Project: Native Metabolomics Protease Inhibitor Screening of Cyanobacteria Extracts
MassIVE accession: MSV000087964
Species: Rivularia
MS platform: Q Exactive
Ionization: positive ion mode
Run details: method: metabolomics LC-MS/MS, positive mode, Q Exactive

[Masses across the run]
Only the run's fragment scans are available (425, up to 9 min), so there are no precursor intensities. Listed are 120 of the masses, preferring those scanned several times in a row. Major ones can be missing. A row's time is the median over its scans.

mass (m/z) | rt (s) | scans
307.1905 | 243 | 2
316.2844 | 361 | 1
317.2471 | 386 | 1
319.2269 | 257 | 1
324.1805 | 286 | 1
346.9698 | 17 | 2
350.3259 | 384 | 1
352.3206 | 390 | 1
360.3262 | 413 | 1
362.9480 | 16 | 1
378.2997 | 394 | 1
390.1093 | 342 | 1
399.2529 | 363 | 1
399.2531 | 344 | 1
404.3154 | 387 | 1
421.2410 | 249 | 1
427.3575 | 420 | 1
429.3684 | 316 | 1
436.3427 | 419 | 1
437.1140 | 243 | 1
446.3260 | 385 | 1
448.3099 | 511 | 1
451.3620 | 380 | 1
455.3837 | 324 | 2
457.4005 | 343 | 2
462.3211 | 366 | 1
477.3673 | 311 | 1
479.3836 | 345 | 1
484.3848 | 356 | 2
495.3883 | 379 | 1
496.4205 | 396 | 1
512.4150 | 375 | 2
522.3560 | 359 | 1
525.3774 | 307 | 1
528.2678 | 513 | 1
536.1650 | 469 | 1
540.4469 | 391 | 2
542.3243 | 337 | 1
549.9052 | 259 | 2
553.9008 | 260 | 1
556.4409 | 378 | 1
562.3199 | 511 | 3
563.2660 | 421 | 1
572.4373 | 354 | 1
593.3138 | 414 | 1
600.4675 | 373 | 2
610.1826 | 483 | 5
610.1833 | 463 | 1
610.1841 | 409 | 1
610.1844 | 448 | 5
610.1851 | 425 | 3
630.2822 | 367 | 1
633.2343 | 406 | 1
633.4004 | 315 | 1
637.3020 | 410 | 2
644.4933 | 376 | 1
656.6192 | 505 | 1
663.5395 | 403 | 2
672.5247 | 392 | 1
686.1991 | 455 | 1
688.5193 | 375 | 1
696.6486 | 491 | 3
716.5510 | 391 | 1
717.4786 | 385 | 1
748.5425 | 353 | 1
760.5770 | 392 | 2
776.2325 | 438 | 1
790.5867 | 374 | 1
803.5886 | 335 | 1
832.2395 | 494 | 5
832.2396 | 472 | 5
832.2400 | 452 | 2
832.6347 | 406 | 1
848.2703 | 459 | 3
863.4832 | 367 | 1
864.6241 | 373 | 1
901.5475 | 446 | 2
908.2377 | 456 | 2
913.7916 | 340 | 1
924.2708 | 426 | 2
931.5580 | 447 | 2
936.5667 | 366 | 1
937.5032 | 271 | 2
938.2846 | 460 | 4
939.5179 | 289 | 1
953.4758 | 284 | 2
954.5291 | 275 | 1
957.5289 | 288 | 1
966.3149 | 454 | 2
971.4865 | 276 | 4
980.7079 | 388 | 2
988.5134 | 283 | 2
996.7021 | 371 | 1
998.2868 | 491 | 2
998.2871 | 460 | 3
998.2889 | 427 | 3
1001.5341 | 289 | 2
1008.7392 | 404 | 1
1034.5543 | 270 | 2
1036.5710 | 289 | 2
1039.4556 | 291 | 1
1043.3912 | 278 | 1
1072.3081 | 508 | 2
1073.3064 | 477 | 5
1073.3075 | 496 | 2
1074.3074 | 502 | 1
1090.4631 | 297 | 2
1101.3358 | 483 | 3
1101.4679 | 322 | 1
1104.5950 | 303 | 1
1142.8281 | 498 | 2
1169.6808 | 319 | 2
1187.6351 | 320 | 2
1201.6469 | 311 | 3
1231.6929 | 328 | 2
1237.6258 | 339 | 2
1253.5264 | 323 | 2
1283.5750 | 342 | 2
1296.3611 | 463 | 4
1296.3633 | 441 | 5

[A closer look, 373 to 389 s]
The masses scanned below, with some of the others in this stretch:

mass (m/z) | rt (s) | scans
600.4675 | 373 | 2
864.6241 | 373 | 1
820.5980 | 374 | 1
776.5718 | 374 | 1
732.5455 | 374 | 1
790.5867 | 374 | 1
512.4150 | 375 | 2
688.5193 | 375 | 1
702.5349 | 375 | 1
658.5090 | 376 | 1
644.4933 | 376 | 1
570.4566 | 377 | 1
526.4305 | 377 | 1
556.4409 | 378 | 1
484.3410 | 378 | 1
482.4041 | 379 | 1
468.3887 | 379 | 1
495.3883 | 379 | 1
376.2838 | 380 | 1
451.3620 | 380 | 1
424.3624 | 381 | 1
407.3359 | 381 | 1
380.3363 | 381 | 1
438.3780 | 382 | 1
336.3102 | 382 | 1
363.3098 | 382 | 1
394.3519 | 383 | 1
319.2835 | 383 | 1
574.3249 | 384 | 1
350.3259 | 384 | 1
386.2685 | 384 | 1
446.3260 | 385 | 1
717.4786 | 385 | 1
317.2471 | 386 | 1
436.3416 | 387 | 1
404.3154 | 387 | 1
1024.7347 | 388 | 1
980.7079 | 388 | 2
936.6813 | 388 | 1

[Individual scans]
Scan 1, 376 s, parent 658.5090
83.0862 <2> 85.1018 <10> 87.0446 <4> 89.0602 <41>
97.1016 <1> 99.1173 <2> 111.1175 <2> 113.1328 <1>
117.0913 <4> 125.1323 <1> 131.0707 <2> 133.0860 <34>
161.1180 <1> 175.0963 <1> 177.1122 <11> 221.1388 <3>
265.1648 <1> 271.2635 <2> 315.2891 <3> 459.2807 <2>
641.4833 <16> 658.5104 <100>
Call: Tentatively C13-Alcohol-10-ethoxylate, CCCCCCCCCCCCCOCCOCCOCCOCCOCCOCCOCCOCCOCCOCCO or a related isomer (C33H68O11, [M+NH4]+). (p = 0.52). Class: Organooxygen compounds.
Fragment ions:
658.5104 precursor
641.4833 C33H69O11+ (NH3 lost)
459.2807 C20H43O11+ (C13H29N lost)
315.2891 C19H39O3+
271.2635 C17H35O2+
221.1388 C10H21O5+
177.1122 C8H17O4+
133.0860 C6H13O3+
131.0707 C6H11O3+
117.0913 C6H13O2+
111.1175 C8H15+
89.0602 C4H9O2+
87.0446 C4H7O2+
85.1018 C6H13+
83.0862 C6H11+
Chance of each structure for C33H68O11 [M+NH4]+:
C13-Alcohol-10-ethoxylate, CCCCCCCCCCCCCOCCOCCOCCOCCOCCOCCOCCOCCOCCOCCO: 41%
CC(C)CCCCCCCCCCOCCOCCOCCOCCOCCOCCOCCOCCOCCOCCO: 5%
other: 54%

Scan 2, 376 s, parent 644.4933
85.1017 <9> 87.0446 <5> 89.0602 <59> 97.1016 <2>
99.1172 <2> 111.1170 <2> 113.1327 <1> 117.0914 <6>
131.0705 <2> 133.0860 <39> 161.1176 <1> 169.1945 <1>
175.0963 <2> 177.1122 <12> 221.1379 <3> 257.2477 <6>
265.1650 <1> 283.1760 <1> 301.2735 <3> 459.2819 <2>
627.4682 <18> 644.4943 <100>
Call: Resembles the [M+NH4]+ spectrum of Polidocanol (CCCCCCCCCCCCOCCOCCOCCOCCOCCOCCOCCOCCOCCO, m/z 600.4681); the precursor differs by +C2H4O. That gives C32H66O11 ([M+NH4]+). The formula is firmer than the structure.
Fragment ions:
644.4943 precursor
627.4682 C32H67O11+ (NH3 lost)
459.2819 C20H43O11+ (C12H27N lost)
301.2735 C18H37O3+
283.1760 C12H27O7+
265.1650 C12H25O6+
257.2477 C16H33O2+
221.1379 C10H21O5+
177.1122 C8H17O4+
175.0963 C8H15O4+
161.1176 C8H17O3+
133.0860 C6H13O3+
131.0705 C6H11O3+
117.0914 C6H13O2+
113.1327 C8H17+
111.1170 C8H15+
99.1172 C7H15+
97.1016 C7H13+
89.0602 C4H9O2+
87.0446 C4H7O2+
85.1017 C6H13+

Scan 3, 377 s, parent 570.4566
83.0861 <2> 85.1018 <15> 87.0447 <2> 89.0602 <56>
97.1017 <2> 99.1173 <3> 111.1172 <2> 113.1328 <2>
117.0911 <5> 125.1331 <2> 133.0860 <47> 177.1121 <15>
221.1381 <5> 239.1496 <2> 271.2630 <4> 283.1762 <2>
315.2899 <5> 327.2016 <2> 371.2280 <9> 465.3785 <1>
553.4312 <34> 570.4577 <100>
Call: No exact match. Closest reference: Polidocanol, CCCCCCCCCCCCOCCOCCOCCOCCOCCOCCOCCOCCOCCO ([M+NH4]+ 600.4681), shifted by -30.0106 (-CH2O). So [M+NH4]+ of C29H60O9. The scaffold is a hypothesis.
Fragment ions:
570.4577 precursor
553.4312 C29H61O9+ (NH3 lost)
371.2280 C16H35O9+ (C13H29N lost)
327.2016 C14H31O8+
283.1762 C12H27O7+
271.2630 C17H35O2+
239.1496 C10H23O6+
221.1381 C10H21O5+
177.1121 C8H17O4+
133.0860 C6H13O3+
125.1331 C9H17+
117.0911 C6H13O2+
113.1328 C8H17+
111.1172 C8H15+
99.1173 C7H15+
97.1017 C7H13+
89.0602 C4H9O2+
87.0447 C4H7O2+
85.1018 C6H13+
83.0861 C6H11+

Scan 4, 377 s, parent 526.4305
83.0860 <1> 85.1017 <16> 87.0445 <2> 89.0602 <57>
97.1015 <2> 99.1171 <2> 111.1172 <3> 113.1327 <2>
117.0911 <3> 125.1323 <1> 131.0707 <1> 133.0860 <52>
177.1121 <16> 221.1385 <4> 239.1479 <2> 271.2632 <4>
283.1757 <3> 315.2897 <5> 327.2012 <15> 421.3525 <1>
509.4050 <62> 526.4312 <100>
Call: C27H60NO8+; most likely C27H56O8 as [M+NH4]+. No structure assigned. (p = 0.94). Class: Organooxygen compounds.
Fragment ions:
526.4312 precursor
509.4050 C27H57O8+ (NH3 lost)
327.2012 C14H31O8+ (C13H29N lost)
283.1757 C12H27O7+
271.2632 C17H35O2+
117.0911 C6H13O2+
111.1172 C8H15+
85.1017 C6H13+
Chance of each structure for C27H56O8 [M+NH4]+:
CCCCCCCCCCCCCOCCOCCOCCOCCOCCOCCOCCO: 19%
CCCCCCCCCCCC(C)OCCOCCOCCOCCOCCOCCOCCO (in silico): 10%
other: 71%

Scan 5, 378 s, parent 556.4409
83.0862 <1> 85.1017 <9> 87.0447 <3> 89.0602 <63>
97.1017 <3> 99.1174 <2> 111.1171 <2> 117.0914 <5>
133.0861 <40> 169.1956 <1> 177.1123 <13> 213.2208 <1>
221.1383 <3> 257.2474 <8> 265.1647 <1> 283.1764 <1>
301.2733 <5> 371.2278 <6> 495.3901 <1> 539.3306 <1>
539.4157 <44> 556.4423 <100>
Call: Tentatively Octaethylene glycol monododecyl ether, CCCCCCCCCCCCOCCOCCOCCOCCOCCOCCOCCOCCO or a related isomer (C28H58O9, [M+NH4]+). (p = 0.58). Class: Organooxygen compounds.
Fragment ions:
556.4423 precursor
539.4157 C28H59O9+ (NH3 lost)
371.2278 C16H35O9+ (C12H27N lost)
301.2733 C18H37O3+
257.2474 C16H33O2+
221.1383 C10H21O5+
177.1123 C8H17O4+
133.0861 C6H13O3+
117.0914 C6H13O2+
97.1017 C7H13+
89.0602 C4H9O2+
87.0447 C4H7O2+
85.1017 C6H13+

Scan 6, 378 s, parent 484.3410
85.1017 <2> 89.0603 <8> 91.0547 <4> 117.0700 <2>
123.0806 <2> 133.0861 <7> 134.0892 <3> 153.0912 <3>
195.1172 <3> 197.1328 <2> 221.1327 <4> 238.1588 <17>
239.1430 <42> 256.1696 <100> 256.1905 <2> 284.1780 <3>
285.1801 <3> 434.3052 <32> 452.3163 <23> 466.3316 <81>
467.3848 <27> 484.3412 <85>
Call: Composition C30H46NO4+; not identified further. (p = 0.95).
Fragment ions:
484.3412 precursor
466.3316 C30H44NO3+ (H2O lost)
452.3163 C29H42NO3+ (CH4O lost)
434.3052 C29H40NO2+
256.1696 C17H22NO+
239.1430 C17H19O+
238.1588 C17H20N+
221.1327 C17H17+
91.0547 C7H7+

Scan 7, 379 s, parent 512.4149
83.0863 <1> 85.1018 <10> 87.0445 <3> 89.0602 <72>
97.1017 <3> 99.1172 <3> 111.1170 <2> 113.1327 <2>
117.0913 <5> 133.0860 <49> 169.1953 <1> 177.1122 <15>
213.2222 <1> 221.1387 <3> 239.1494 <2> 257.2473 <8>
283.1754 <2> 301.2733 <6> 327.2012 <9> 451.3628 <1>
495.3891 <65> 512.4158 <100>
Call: [M+NH4]+ of C26H54O8; probably Dodecylheptaglycol, CCCCCCCCCCCCOCCOCCOCCOCCOCCOCCOCCO or a near isomer. (p = 0.70). Class: Organooxygen compounds.
Fragment ions:
512.4158 precursor
495.3891 C26H55O8+ (NH3 lost)
327.2012 C14H31O8+ (C12H27N lost)
257.2473 C16H33O2+
177.1122 C8H17O4+
133.0860 C6H13O3+
117.0913 C6H13O2+
97.1017 C7H13+
89.0602 C4H9O2+
85.1018 C6H13+

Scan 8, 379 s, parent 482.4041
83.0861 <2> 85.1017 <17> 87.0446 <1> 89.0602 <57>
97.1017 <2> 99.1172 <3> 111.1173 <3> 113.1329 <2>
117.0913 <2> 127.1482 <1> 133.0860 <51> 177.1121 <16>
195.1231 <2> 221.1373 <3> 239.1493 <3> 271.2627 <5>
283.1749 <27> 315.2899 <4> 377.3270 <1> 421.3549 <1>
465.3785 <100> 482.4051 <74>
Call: C25H56NO7+; most likely C25H52O7 as [M+NH4]+. No structure assigned. (p = 0.88). Class: Organooxygen compounds.
Fragment ions:
482.4051 precursor
465.3785 C25H53O7+ (NH3 lost)
283.1749 C12H27O7+ (C13H29N lost)
85.1017 C6H13+
Chance of each structure for C25H52O7 [M+NH4]+:
CCCCCCCCCCCCCOCCOCCOCCOCCOCCOCCO: 33%
CC(C)CCCCCCCCCCOCCOCCOCCOCCOCCOCCO: 15%
other: 52%

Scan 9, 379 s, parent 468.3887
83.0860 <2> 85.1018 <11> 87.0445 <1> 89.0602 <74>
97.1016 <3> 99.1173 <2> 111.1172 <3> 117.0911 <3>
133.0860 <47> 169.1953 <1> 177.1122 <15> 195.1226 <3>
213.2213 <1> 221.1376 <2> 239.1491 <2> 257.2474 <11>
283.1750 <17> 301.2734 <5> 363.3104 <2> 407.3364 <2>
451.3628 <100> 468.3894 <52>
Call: C24H54NO7+; most likely C24H50O7 as [M+NH4]+. No structure assigned. (p = 0.79). Class: Organooxygen compounds.
Fragment ions:
468.3894 precursor
451.3628 C24H51O7+ (NH3 lost)
283.1750 C12H27O7+ (C12H27N lost)
257.2474 C16H33O2+
85.1018 C6H13+
Chance of each structure for C24H50O7 [M+NH4]+:
Hexaethylene glycol monododecyl ether, CCCCCCCCCCCCOCCOCCOCCOCCOCCOCCO: 38%
CCCCCCCCCCC(C)OCCOCCOCCOCCOCCOCCO (in silico): 5%
other: 57%

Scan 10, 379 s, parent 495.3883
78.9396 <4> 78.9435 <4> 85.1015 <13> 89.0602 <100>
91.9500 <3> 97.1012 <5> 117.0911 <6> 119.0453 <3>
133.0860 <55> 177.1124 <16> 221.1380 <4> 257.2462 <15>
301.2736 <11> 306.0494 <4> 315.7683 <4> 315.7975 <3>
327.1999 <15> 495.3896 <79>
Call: Elutes with scan 7, and the two masses fit one molecule, C26H54O8, as [M+NH4]+ there and [M+H]+ here. So this ion is probably C26H55O8+.
Fragment ions:
495.3896 precursor
221.1380 C10H21O5+
177.1124 C8H17O4+
133.0860 C6H13O3+
117.0911 C6H13O2+
97.1012 C7H13+
89.0602 C4H9O2+
85.1015 C6H13+

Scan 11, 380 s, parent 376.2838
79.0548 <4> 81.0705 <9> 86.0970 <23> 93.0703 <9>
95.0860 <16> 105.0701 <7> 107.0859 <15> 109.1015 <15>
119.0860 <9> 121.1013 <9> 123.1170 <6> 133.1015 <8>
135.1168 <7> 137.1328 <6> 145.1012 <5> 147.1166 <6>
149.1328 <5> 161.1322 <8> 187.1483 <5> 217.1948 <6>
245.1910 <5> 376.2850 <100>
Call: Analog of FA 18:3 amide of leucine; mass difference -16.0313, -CH4. So [M+H]+ of C23H37NO3. The scaffold is a hypothesis.
Fragment ions:
376.2850 precursor
245.1910 C17H25O+ (C6H13NO2 lost)
217.1948 C16H25+ (C7H13NO3 lost)
187.1483 C14H19+ (C9H19NO3 lost)
161.1322 C12H17+
149.1328 C11H17+
147.1166 C11H15+
145.1012 C11H13+
135.1168 C10H15+
133.1015 C10H13+
121.1013 C9H13+
119.0860 C9H11+
109.1015 C8H13+
107.0859 C8H11+
105.0701 C8H9+
95.0860 C7H11+
93.0703 C7H9+
86.0970 C5H12N+
81.0705 C6H9+
79.0548 C6H7+

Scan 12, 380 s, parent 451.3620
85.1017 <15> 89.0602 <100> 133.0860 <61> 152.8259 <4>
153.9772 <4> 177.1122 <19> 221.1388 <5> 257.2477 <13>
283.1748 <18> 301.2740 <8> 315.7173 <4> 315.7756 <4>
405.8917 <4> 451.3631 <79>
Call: Elutes with scan 9, and the two masses fit one molecule, C24H50O7, as [M+NH4]+ there and [M+H]+ here. Tentatively Hexaethylene glycol monododecyl ether, CCCCCCCCCCCCOCCOCCOCCOCCOCCOCCO or a related isomer (C24H50O7, [M+H]+). (p = 0.54). Class: Organooxygen compounds.
Fragment ions:
451.3631 precursor
301.2740 C18H37O3+ (C6H14O4 lost)
283.1748 C12H27O7+ (C12H24 lost)
257.2477 C16H33O2+ (C8H18O5 lost)
85.1017 C6H13+

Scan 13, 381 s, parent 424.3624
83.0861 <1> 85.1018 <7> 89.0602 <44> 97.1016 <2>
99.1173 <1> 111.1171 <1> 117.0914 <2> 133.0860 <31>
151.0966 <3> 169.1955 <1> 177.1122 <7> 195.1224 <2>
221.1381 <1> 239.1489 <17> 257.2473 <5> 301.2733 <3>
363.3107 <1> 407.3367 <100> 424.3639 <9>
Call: [M+NH4]+ of C22H46O6; probably Laureth-5, CCCCCCCCCCCCOCCOCCOCCOCCOCCO or a near isomer. (p = 0.80). Class: Organooxygen compounds.
Fragment ions:
424.3639 precursor
407.3367 C22H47O6+ (NH3 lost)
239.1489 C10H23O6+ (C12H27N lost)
85.1018 C6H13+

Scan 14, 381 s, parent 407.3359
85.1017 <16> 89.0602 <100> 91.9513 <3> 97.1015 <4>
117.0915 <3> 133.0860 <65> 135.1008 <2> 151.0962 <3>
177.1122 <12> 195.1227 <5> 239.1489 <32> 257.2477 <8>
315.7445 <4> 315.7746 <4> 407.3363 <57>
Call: Comes out with scan 13, and together they fit one molecule, C22H46O6, as [M+NH4]+ there and [M+H]+ here. Level 2: Laureth-5 | C22H46O6 | [M+H]+ | CCCCCCCCCCCCOCCOCCOCCOCCOCCO Branching and double-bond position are not determined by this spectrum. Compound class: Organic oxygen compounds / Organooxygen compounds.
Fragment ions:
407.3363 precursor
239.1489 C10H23O6+ (C12H24 lost)
195.1227 C8H19O5+
151.0962 C6H15O4+
117.0915 C6H13O2+
97.1015 C7H13+
85.1017 C6H13+

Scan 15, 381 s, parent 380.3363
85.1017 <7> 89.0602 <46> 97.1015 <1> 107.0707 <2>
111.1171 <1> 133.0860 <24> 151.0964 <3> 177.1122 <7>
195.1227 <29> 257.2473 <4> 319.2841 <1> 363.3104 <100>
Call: [M+NH4]+ of C20H42O5; probably 3,6,9,12-Tetraoxatetracosan-1-ol, CCCCCCCCCCCCOCCOCCOCCOCCO or a near isomer. (p = 0.82). Class: Organooxygen compounds.
Fragment ions:
363.3104 C20H43O5+ (NH3 lost)
195.1227 C8H19O5+ (C12H27N lost)
85.1017 C6H13+

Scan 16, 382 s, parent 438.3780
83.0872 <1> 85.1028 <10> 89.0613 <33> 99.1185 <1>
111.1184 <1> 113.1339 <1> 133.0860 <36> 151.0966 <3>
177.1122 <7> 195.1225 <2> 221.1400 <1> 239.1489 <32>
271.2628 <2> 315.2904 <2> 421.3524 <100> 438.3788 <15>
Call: C23H52NO6+; most likely C23H48O6 as [M+NH4]+. No structure assigned. (p = 0.96). Class: Organooxygen compounds.
Fragment ions:
438.3788 precursor
421.3524 C23H49O6+ (NH3 lost)
239.1489 C10H23O6+ (C13H29N lost)

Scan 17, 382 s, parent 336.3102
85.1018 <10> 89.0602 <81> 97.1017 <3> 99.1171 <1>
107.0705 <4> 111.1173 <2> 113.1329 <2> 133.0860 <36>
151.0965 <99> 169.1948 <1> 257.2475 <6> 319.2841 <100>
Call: [M+NH4]+ of C18H38O4; probably Triethylene Glycol Monododecyl Ether, CCCCCCCCCCCCOCCOCCOCCO or a near isomer. (p = 0.72). Class: Organooxygen compounds.
Fragment ions:
319.2841 C18H39O4+ (NH3 lost)
257.2475 C16H33O2+
151.0965 C6H15O4+ (C12H27N lost)
107.0705 C4H11O3+
85.1018 C6H13+

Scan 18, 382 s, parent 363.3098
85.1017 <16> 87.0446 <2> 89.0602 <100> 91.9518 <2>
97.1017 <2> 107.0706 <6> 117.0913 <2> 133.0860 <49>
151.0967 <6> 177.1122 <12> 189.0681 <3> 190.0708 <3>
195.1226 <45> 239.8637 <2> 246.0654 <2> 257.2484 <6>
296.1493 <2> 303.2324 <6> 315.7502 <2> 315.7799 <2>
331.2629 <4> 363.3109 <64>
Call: Appears at about the same time as scan 15, and the two masses fit one molecule, C20H42O5, as [M+NH4]+ there and [M+H]+ here. The ion is then C20H43O5+.
Fragment ions:
363.3109 precursor
257.2484 C16H33O2+ (C4H10O3 lost)
195.1226 C8H19O5+ (C12H24 lost)
151.0967 C6H15O4+
107.0706 C4H11O3+
85.1017 C6H13+

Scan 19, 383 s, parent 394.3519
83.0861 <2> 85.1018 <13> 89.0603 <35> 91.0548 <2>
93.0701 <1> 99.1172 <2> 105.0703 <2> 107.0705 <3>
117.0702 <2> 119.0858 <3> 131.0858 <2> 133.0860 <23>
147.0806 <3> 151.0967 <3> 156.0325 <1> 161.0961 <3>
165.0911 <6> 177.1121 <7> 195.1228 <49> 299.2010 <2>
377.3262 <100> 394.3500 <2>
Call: Losses from the precursor: NH3 to 377.3262. Small ions: 89.0603 C4H9O2+, 85.1018 C6H13+.

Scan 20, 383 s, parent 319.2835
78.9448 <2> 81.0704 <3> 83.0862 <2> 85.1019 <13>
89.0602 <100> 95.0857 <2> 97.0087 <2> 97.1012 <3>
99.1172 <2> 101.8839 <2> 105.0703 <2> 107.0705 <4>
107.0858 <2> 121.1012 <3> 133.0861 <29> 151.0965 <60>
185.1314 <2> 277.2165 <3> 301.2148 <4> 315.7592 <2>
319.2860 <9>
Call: Comes out with scan 17, and the two masses fit one molecule, C18H38O4, as [M+NH4]+ there and [M+H]+ here. Triethylene Glycol Monododecyl Ether, C18H38O4, [M+H]+, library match (level 2). SMILES CCCCCCCCCCCCOCCOCCOCCO Chain, branch and double-bond positions are not determined.
Fragment ions:
319.2860 precursor
151.0965 C6H15O4+ (C12H24 lost)
107.0705 C4H11O3+
99.1172 C7H15+
97.1012 C7H13+
85.1019 C6H13+

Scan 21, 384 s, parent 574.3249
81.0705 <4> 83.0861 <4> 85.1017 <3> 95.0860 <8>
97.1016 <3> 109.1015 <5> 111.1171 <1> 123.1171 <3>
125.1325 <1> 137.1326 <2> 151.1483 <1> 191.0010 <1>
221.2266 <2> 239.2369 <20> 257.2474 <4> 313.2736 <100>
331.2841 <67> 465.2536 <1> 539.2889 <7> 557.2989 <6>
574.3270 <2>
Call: Tentatively the lipid SQMG 16:0 (C25H48O11S, [M+NH4]+). (p = 0.65).
Fragment ions:
574.3270 precursor
557.2989 C25H49O11S+ (NH3 lost)
539.2889 C25H47O10S+ (H2O + NH3 lost)
331.2841 C19H39O4+
313.2736 C19H37O3+
257.2474 C16H33O2+
239.2369 C16H31O+
109.1015 C8H13+
95.0860 C7H11+
83.0861 C6H11+

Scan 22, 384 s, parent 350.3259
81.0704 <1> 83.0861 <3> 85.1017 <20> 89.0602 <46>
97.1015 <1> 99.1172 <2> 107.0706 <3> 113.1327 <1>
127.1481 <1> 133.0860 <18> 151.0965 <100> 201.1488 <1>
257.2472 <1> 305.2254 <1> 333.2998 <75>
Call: C19H44NO4+; most likely C19H40O4 as [M+NH4]+. No structure assigned. (p = 0.98). Class: Organooxygen compounds.
Fragment ions:
333.2998 C19H41O4+ (NH3 lost)
151.0965 C6H15O4+ (C13H29N lost)
85.1017 C6H13+
Chance of each structure for C19H40O4 [M+NH4]+:
2-[2-(2-tridecoxyethoxy)ethoxy]ethanol, CCCCCCCCCCCCCOCCOCCOCCO: 50%
other: 50%

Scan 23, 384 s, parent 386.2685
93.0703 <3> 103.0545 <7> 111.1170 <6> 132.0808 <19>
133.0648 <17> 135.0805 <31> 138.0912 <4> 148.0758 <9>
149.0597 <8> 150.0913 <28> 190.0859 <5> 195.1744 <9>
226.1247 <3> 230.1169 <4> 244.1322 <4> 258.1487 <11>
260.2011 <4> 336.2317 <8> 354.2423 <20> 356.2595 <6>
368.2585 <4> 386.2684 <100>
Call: Composition C24H36NO3+; not identified further. (p = 0.99).
Fragment ions:
386.2684 precursor
368.2585 C24H34NO2+ (H2O lost)
356.2595 C23H34NO2+ (CH2O lost)
354.2423 C23H32NO2+ (CH4O lost)
336.2317 C23H30NO+
260.2011 C17H26NO+ (C7H10O2 lost)
258.1487 C16H20NO2+ (C8H16O lost)
226.1247 C15H16NO+ (C9H20O2 lost)
195.1744 C13H23O+ (C11H13NO2 lost)
190.0859 C11H12NO2+ (C13H24O lost)
150.0913 C9H12NO+
149.0597 C9H9O2+
148.0758 C9H10NO+
138.0912 C8H12NO+
135.0805 C9H11O+
133.0648 C9H9O+
132.0808 C9H10N+
111.1170 C8H15+
103.0545 C8H7+
93.0703 C7H9+

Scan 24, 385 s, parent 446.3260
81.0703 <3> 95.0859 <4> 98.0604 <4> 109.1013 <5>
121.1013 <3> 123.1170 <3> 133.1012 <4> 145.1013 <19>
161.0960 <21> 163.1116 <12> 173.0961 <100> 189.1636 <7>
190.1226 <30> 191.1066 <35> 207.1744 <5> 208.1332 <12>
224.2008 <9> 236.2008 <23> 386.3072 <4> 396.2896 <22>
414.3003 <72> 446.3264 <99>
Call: Composition C27H44NO4+; not identified further. (p = 0.99).
Fragment ions:
446.3264 precursor
414.3003 C26H40NO3+ (CH4O lost)
396.2896 C26H38NO2+
236.2008 C15H26NO+
224.2008 C14H26NO+
208.1332 C12H18NO2+
207.1744 C14H23O+
191.1066 C12H15O2+
190.1226 C12H16NO+
189.1636 C14H21+
173.0961 C12H13O+
163.1116 C11H15O+
161.0960 C11H13O+
145.1013 C11H13+
133.1012 C10H13+
109.1013 C8H13+
95.0859 C7H11+

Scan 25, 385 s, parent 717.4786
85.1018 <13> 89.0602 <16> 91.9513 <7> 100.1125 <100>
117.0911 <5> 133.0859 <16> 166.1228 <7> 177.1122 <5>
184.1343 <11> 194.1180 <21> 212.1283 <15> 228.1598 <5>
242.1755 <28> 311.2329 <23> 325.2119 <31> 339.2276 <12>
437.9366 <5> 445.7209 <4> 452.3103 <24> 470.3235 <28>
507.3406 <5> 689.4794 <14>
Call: C39H65N4O8+; most likely C39H64N4O8 as [M+H]+. No structure assigned. (p = 0.89). Class: Peptidomimetics.
Fragment ions:
507.3406 C23H47N4O8+
470.3235 C24H44N3O6+
339.2276 C18H31N2O4+
325.2119 C17H29N2O4+
311.2329 C17H31N2O3+
242.1755 C13H24NO3+
228.1598 C12H22NO3+
212.1283 C11H18NO3+
194.1180 C11H16NO2+
184.1343 C10H18NO2+
166.1228 C10H16NO+
117.0911 C6H13O2+
100.1125 C6H14N+
85.1018 C6H13+
Chance of each structure for C39H64N4O8 [M+H]+:
Veraguamide E, C#CCCCC1OC(=O)C(C(C)C)N(C)C(=O)C2CCCN2C(=O)C(C(C)CC)OC(=O)C(C(C)CC)N(C)C(=O)C(C(C)CC)NC(=O)C1C: 28%
C#CCCCC1OC(=O)C(C(C)CC)NC(=O)C2CCCN2C(=O)C(C(C)CC)OC(=O)C(C(C)CC)N(C)C(=O)C(C(C)CC)NC(=O)C1C (in silico): 5%
C#CCCCC1OC(=O)C(C(C)CC)N(C)C(=O)C2CCCN2C(=O)C(C(C)CC)OC(=O)C(C(C)CC)N(C)C(=O)C(C(C)C)NC(=O)C1C: 4%
other: 63%

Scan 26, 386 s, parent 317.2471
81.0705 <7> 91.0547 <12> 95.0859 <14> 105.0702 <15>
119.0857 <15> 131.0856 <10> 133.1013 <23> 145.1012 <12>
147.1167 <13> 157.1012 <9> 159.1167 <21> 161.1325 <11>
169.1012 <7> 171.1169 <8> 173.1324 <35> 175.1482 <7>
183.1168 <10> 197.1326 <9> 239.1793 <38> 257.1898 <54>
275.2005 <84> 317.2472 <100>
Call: Composition C21H33O2+; not identified further. (p = 0.96).
Fragment ions:
317.2472 precursor
275.2005 C18H27O2+ (C3H6 lost)
257.1898 C18H25O+ (C3H8O lost)
239.1793 C18H23+
175.1482 C13H19+ (C8H14O2 lost)
173.1324 C13H17+ (C8H16O2 lost)
171.1169 C13H15+ (C8H18O2 lost)
169.1012 C13H13+
161.1325 C12H17+ (C9H16O2 lost)
159.1167 C12H15+ (C9H18O2 lost)
157.1012 C12H13+ (C9H20O2 lost)
147.1167 C11H15+ (C10H18O2 lost)
145.1012 C11H13+ (C10H20O2 lost)
133.1013 C10H13+ (C11H20O2 lost)
131.0856 C10H11+ (C11H22O2 lost)
119.0857 C9H11+ (C12H22O2 lost)
105.0702 C8H9+
95.0859 C7H11+
91.0547 C7H7+
81.0705 C6H9+

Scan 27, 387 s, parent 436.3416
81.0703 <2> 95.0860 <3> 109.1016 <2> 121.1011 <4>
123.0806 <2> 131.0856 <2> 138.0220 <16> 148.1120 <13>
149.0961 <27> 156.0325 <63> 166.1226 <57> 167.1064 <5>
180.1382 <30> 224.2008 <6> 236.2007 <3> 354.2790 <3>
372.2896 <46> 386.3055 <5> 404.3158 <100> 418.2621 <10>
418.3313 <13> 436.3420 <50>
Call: C26H46NO4+; most likely C26H45NO4 as [M+H]+. No structure assigned. (p = 0.80).
Fragment ions:
436.3420 precursor
418.3313 C26H44NO3+ (H2O lost)
404.3158 C25H42NO3+ (CH4O lost)
386.3055 C25H40NO2+
372.2896 C24H38NO2+
224.2008 C14H26NO+
180.1382 C11H18NO+
167.1064 C10H15O2+
166.1226 C10H16NO+
149.0961 C10H13O+
148.1120 C10H14N+
121.1011 C9H13+

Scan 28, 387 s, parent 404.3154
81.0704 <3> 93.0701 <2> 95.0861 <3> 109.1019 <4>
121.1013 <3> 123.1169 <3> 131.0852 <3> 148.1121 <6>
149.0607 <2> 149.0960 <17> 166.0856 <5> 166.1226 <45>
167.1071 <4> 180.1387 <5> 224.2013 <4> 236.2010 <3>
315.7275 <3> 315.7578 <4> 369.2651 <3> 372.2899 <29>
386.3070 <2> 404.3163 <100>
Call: Composition C25H42NO3+; not identified further. (p = 0.92).
Fragment ions:
404.3163 precursor
386.3070 C25H40NO2+ (H2O lost)
372.2899 C24H38NO2+ (CH4O lost)
236.2010 C15H26NO+ (C10H16O2 lost)
224.2013 C14H26NO+ (C11H16O2 lost)
180.1387 C11H18NO+
167.1071 C10H15O2+
166.1226 C10H16NO+
149.0960 C10H13O+
149.0607 C9H9O2+
148.1121 C10H14N+
131.0852 C10H11+
123.1169 C9H15+
121.1013 C9H13+
109.1019 C8H13+
95.0861 C7H11+
93.0701 C7H9+
81.0704 C6H9+

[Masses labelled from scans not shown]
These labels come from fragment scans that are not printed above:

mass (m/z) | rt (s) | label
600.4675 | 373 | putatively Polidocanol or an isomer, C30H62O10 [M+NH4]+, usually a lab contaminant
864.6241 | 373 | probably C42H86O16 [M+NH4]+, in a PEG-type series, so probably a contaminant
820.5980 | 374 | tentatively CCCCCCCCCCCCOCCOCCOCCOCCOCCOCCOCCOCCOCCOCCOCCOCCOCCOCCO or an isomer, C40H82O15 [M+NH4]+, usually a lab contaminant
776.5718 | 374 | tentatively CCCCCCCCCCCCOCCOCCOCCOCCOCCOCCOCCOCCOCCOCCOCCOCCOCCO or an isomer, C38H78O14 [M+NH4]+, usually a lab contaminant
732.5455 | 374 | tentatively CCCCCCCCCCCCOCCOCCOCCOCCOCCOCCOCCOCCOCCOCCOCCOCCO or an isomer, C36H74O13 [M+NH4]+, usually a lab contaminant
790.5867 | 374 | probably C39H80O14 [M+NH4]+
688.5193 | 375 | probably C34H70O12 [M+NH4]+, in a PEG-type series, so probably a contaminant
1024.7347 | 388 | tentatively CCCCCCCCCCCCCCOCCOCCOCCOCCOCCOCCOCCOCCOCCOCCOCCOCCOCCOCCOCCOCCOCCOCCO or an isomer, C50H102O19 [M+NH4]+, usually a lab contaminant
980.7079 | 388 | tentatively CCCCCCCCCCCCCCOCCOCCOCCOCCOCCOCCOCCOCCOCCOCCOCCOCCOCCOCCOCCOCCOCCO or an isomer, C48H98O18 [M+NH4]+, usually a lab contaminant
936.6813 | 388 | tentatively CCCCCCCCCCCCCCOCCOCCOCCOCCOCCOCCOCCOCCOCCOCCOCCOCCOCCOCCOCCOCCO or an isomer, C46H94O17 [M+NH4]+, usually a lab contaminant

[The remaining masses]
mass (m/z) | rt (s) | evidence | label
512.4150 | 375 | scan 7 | likely Dodecylheptaglycol or an isomer, C26H54O8 [M+NH4]+, usually a lab contaminant
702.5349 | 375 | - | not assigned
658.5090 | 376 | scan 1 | tentatively C13-Alcohol-10-ethoxylate or an isomer, C33H68O11 [M+NH4]+, usually a lab contaminant
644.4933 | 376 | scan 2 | probably C32H66O11 [M+NH4]+, in a PEG-type series, so probably a contaminant
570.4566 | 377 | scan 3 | probably C29H60O9 [M+NH4]+, in a PEG-type series, so probably a contaminant
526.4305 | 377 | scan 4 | probably C27H56O8 [M+NH4]+, in a PEG-type series, so probably a contaminant
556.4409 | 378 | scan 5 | tentatively Octaethylene glycol monododecyl ether or an isomer, C28H58O9 [M+NH4]+, usually a lab contaminant
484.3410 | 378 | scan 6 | C30H46NO4+
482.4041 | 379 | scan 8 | probably C25H52O7 [M+NH4]+, in a PEG-type series, so probably a contaminant
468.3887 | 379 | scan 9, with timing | probably [M+NH4]+ of the molecule that gives 451.3620 (tentatively Hexaethylene glycol monododecyl ether or an isomer), usually a lab contaminant
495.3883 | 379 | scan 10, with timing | probably [M+H]+ of the molecule that gives 512.4150 (likely Dodecylheptaglycol or an isomer), usually a lab contaminant
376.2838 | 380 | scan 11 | probably C23H37NO3 [M+H]+
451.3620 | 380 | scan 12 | tentatively Hexaethylene glycol monododecyl ether or an isomer, C24H50O7 [M+H]+, usually a lab contaminant
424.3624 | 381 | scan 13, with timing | probably [M+NH4]+ of the molecule that gives 407.3359 (putatively Laureth-5 or an isomer), usually a lab contaminant
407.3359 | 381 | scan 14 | putatively Laureth-5 or an isomer, C22H46O6 [M+H]+, usually a lab contaminant
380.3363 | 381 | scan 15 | likely 3,6,9,12-Tetraoxatetracosan-1-ol or an isomer, C20H42O5 [M+NH4]+, usually a lab contaminant
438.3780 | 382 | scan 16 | probably C23H48O6 [M+NH4]+, in a PEG-type series, so probably a contaminant
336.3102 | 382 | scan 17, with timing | probably [M+NH4]+ of the molecule that gives 319.2835 (putatively Triethylene Glycol Monododecyl Ether or an isomer), usually a lab contaminant
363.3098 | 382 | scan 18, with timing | probably [M+H]+ of the molecule that gives 380.3363 (likely 3,6,9,12-Tetraoxatetracosan-1-ol or an isomer), usually a lab contaminant
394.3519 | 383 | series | probably a PEG-type polymer or detergent, in a series 44.026 Da apart in neutral mass
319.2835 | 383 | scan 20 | putatively Triethylene Glycol Monododecyl Ether or an isomer, C18H38O4 [M+H]+, usually a lab contaminant
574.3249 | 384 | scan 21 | tentatively SQMG 16:0, C25H48O11S [M+NH4]+
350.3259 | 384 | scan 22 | probably C19H40O4 [M+NH4]+, in a PEG-type series, so probably a contaminant
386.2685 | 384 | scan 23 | C24H36NO3+
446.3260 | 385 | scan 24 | C27H44NO4+
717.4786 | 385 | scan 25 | probably C39H64N4O8 [M+H]+
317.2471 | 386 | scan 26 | C21H33O2+
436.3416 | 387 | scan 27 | probably C26H45NO4 [M+H]+
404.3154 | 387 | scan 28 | C25H42NO3+

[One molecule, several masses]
- At 375 s, 2 masses probably come from one molecule, likely Dodecylheptaglycol or an isomer (C26H54O8), usually a lab contaminant: 512.4150 [M+NH4]+ and 495.3883 [M+H]+.
- At 380 s, 2 masses probably come from one molecule, tentatively Hexaethylene glycol monododecyl ether or an isomer (C24H50O7), usually a lab contaminant: 451.3620 [M+H]+ and 468.3887 [M+NH4]+.
- At 381 s, 2 masses probably come from one molecule, putatively Laureth-5 or an isomer (C22H46O6), usually a lab contaminant: 407.3359 [M+H]+ and 424.3624 [M+NH4]+.
- At 381 s, 2 masses probably come from one molecule, likely 3,6,9,12-Tetraoxatetracosan-1-ol or an isomer (C20H42O5), usually a lab contaminant: 380.3363 [M+NH4]+ and 363.3098 [M+H]+.
- At 383 s, 2 masses probably come from one molecule, putatively Triethylene Glycol Monododecyl Ether or an isomer (C18H38O4), usually a lab contaminant: 319.2835 [M+H]+ and 336.3102 [M+NH4]+.